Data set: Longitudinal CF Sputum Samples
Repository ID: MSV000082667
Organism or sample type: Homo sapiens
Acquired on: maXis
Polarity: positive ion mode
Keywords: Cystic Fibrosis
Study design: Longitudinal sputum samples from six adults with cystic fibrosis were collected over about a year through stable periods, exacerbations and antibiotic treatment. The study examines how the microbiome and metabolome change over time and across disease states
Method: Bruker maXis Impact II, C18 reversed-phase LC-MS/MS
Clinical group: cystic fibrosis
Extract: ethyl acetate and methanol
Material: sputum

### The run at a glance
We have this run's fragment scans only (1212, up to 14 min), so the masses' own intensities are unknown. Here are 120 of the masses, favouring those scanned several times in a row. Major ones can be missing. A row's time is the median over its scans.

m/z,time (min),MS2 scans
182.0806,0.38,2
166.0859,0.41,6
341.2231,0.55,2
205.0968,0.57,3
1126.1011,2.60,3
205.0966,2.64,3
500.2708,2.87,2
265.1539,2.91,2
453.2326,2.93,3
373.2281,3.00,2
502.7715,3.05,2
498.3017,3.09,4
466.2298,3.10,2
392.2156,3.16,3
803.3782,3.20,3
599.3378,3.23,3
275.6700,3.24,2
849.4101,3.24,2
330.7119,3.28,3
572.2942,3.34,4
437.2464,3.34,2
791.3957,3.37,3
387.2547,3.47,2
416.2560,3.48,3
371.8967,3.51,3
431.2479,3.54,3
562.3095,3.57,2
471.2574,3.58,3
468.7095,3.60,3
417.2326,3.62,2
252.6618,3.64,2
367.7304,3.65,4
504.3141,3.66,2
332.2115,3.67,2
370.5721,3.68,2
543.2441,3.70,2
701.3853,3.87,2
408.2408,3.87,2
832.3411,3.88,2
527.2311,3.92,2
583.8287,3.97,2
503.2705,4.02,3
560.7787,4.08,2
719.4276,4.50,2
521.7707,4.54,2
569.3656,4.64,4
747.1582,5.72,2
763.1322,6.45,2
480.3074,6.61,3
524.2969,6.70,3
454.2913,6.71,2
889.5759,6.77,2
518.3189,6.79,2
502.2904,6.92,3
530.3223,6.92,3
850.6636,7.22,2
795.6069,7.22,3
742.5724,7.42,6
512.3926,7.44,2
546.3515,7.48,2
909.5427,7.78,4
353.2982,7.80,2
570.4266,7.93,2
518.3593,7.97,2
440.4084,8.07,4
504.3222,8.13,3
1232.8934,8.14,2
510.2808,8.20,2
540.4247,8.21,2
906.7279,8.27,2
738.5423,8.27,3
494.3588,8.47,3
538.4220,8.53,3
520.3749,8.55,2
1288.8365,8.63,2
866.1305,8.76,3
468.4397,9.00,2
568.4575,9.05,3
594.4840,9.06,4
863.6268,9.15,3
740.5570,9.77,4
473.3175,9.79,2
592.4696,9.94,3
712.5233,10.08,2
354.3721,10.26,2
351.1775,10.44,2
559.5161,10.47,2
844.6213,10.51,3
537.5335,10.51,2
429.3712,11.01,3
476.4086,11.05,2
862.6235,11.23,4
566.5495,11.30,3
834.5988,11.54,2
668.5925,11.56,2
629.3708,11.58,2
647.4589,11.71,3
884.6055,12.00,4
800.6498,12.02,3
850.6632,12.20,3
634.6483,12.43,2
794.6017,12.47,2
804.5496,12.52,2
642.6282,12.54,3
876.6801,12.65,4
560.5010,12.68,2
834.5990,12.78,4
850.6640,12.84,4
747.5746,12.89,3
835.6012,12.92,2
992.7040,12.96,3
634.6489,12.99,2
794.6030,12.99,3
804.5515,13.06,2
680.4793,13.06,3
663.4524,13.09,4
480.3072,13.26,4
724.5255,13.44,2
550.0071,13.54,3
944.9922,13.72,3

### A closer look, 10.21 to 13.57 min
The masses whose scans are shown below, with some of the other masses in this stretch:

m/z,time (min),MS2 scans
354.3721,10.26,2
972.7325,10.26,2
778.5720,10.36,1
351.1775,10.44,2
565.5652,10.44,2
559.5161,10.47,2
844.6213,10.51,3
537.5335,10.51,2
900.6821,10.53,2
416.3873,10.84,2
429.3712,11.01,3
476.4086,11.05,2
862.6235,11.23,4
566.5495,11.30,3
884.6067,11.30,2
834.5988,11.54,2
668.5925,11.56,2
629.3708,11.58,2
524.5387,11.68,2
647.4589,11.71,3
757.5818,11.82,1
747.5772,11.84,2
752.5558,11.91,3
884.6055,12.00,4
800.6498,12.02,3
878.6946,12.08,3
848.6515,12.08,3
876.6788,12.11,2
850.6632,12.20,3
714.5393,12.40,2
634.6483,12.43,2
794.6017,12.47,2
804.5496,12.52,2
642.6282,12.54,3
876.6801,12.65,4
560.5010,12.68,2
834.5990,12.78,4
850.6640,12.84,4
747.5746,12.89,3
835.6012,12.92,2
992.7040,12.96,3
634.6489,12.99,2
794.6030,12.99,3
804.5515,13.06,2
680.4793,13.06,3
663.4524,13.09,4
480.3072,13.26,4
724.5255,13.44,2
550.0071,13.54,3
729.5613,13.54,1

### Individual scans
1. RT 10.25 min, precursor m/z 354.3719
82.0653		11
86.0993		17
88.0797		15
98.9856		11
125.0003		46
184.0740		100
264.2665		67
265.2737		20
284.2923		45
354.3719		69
Fragments with one fitting formula: 82.0653 C5H8N+.

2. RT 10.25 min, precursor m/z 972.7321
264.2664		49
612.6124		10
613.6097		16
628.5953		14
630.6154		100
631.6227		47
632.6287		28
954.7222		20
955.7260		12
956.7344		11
Likely formula C54H101NO13 ([M+H]+, ion C54H102NO13+).

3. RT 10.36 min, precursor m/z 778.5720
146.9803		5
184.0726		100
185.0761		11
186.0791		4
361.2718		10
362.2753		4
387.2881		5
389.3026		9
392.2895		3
Likely formula C45H80NO7P ([M+H]+, ion C45H81NO7P+). (p = 0.74).
Peak assignments:
387.2881: C25H39O3+

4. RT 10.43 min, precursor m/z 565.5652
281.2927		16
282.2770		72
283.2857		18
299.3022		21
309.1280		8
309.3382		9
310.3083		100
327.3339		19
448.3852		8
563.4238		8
Composition C36H73N2O2+; not identified further. This scan alone may not settle the call.

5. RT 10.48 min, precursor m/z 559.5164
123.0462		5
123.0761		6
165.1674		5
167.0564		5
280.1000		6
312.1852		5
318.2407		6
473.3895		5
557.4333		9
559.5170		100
Ion formula probably C34H68N2NaO2+. This ion alone may not settle the call.

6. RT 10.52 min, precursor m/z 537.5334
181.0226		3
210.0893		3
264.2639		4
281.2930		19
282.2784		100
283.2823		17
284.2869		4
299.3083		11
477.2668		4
Tentatively N-[2-(hexadecanoylamino)ethyl]hexadecanamide, CCCCCCCCCCCCCCCC(=O)NCCNC(=O)CCCCCCCCCCCCCCC or a related isomer (C34H68N2O2, [M+H]+). (p = 0.68). Likely class: Fatty Acyls.
Peak assignments:
282.2784: C18H36NO+

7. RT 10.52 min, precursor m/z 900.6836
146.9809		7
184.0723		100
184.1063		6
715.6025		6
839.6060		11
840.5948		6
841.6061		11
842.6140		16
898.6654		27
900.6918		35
Ion formula probably C54H95NO7P+. This scan alone may not settle the call. (p = 0.73).
Peak assignments:
715.6025: C49H79O3+
900.6918: precursor

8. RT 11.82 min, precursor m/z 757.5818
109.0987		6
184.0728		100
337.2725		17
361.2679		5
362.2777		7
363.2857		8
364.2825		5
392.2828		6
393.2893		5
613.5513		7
A weak lead: SM 37:3;O3, C42H81N2O7P, [M+H]+. (p = 0.60).
Peak assignments:
337.2725: C21H37O3+
393.2893: C26H37N2O+

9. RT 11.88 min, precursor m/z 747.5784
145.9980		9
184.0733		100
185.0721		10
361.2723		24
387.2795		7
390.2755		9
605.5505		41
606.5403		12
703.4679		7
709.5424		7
A weak lead: SM 39:5;O2, C44H81N2O6P, [M+H-H2O]+. (p = 0.66).
Peak assignments:
390.2755: C20H41NO4P+

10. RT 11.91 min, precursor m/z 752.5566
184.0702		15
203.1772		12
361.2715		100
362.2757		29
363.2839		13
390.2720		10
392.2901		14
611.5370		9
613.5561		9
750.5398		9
Composition C43H79NO7P+; not identified further.

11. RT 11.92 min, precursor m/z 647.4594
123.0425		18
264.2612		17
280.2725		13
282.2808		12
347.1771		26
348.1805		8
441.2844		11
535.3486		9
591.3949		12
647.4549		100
Ion formula probably C42H64O3P+. This scan alone may not settle the call.

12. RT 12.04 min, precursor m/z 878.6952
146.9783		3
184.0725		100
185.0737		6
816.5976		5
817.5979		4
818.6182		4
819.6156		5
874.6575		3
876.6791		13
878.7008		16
Likely the lipid PC O-44:5 (C52H96NO7P, [M+H]+). This scan alone may not settle the call. (p = 0.81)

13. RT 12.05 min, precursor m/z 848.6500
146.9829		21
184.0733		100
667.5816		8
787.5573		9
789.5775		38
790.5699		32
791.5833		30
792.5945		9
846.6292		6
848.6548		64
Likely the lipid PC O-42:6 (C50H90NO7P, [M+H]+). (p = 0.74).
Peak assignments:
667.5816: C48H75O+
789.5775: C47H82O7P+ (loss of C3H9N)
791.5833: C46H82NO7P+•
848.6548: precursor

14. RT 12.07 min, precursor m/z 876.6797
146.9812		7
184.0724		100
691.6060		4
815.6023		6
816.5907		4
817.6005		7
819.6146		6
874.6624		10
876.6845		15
Likely the lipid PC O-44:6 (C52H94NO7P, [M+H]+). This scan alone may not settle the call. (p = 0.71)

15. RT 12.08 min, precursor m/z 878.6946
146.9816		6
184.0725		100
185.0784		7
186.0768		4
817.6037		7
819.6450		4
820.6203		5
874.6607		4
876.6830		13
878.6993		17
Likely formula C52H96NO7P ([M+H]+, ion C52H97NO7P+). (p = 0.82).
Peak assignments:
820.6203: C48H87NO7P+ (loss of C4H10)
878.6993: precursor

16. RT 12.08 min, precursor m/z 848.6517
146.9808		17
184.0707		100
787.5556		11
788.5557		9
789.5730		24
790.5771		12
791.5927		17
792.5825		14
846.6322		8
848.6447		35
Ion formula probably C50H91NO7P+. This scan alone may not settle the call.

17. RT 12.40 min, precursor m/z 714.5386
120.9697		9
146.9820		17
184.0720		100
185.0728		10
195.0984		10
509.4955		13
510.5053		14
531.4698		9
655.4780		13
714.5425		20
Ion formula probably C38H78NNaO7P+. This scan alone may not settle the call. (p = 0.67).
Peak assignments:
146.9820: C2H5NaO4P+
195.0984: C9H16NaO3+
509.4955: C36H63N+•
714.5425: precursor

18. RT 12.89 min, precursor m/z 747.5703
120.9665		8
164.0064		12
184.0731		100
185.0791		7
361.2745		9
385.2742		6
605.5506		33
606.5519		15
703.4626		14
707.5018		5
Ion formula probably C41H81NO8P+. (p = 0.90) Likely class: Glycerophospholipids. What was isolated is the M+1 isotope of that ion.

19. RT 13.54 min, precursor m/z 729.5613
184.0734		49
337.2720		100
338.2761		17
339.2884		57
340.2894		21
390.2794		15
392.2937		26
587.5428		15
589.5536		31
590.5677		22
A weak lead: PE O-36:3, C41H78NO7P, [M+H]+. What was isolated is the M+1 isotope of that ion. (p = 0.53)

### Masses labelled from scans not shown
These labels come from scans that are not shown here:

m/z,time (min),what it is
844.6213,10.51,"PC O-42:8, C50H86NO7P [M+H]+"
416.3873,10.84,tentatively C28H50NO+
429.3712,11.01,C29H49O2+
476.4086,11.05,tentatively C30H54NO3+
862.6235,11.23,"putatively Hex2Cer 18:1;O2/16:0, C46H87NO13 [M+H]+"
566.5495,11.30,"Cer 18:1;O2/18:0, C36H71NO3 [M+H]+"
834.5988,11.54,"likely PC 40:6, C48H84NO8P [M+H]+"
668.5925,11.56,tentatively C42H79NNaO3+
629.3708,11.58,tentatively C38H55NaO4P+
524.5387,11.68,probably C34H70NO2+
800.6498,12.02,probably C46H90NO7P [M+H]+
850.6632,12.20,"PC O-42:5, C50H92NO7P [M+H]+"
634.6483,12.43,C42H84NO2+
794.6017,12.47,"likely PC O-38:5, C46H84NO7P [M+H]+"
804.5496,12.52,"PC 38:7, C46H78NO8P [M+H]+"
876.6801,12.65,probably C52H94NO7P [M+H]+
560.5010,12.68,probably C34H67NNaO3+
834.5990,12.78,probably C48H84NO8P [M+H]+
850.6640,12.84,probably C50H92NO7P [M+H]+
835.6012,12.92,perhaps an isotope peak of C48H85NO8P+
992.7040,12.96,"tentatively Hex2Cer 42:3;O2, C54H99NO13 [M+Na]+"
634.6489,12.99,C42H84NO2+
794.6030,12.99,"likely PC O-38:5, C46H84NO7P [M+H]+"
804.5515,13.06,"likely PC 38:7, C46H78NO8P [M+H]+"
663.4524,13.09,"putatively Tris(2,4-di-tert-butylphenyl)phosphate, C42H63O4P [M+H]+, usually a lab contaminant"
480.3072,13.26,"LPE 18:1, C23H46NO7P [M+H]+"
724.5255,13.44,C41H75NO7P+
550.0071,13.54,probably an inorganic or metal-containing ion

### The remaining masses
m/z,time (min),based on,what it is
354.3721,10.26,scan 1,unknown
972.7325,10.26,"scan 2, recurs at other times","probably C54H101NO13 [M+H]+ (perhaps background, or a peak's tail)"
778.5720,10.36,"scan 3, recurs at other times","probably C45H80NO7P [M+H]+ (perhaps background, or a peak's tail)"
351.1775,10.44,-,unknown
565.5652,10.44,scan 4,probably C36H73N2O2+
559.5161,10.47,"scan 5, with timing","probably [M+Na]+ of the molecule that gives 537.5335 (tentatively N-[2-(hexadecanoylamino)ethyl]hexadecanamide or an isomer), usually a lab contaminant"
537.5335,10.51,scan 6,"tentatively N-[2-(hexadecanoylamino)ethyl]hexadecanamide or an isomer, C34H68N2O2 [M+H]+, usually a lab contaminant"
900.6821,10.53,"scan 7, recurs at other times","tentatively C54H95NO7P+ (perhaps background, or a peak's tail)"
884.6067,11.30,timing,probably [M+Na]+ of the molecule that gives 862.6235 (putatively Hex2Cer 18:1;O2/16:0)
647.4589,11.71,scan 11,tentatively C42H64O3P+
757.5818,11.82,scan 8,"tentatively SM 37:3;O3, C42H81N2O7P [M+H]+"
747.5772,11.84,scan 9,"tentatively SM 39:5;O2, C44H81N2O6P [M+H-H2O]+"
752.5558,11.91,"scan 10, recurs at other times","probably C43H79NO7P+ (perhaps background, or a peak's tail)"
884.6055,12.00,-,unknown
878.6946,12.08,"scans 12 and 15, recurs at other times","likely PC O-44:5, C52H96NO7P [M+H]+ (perhaps background, or a peak's tail)"
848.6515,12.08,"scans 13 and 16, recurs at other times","likely PC O-42:6, C50H90NO7P [M+H]+ (perhaps background, or a peak's tail)"
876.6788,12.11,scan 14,"likely PC O-44:6, C52H94NO7P [M+H]+"
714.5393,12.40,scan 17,tentatively C38H78NNaO7P+
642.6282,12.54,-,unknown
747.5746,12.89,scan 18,perhaps an isotope peak of C41H81NO8P+
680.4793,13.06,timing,"probably [M+NH4]+ of the molecule that gives 663.4524 (putatively Tris(2,4-di-tert-butylphenyl)phosphate), usually a lab contaminant"
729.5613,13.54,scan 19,perhaps an isotope peak of C41H79NO7P+

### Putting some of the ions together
- At 10.51 min, 2 masses probably come from one molecule, tentatively N-[2-(hexadecanoylamino)ethyl]hexadecanamide or an isomer (C34H68N2O2), usually a lab contaminant: 537.5335 [M+H]+ and 559.5161 [M+Na]+.
- At 11.23 min, 2 masses probably come from one molecule, putatively Hex2Cer 18:1;O2/16:0 (C46H87NO13): 862.6235 [M+H]+ and 884.6067 [M+Na]+.
- At 13.09 min, 2 masses probably come from one molecule, putatively Tris(2,4-di-tert-butylphenyl)phosphate (C42H63O4P), usually a lab contaminant: 663.4524 [M+H]+ and 680.4793 [M+NH4]+.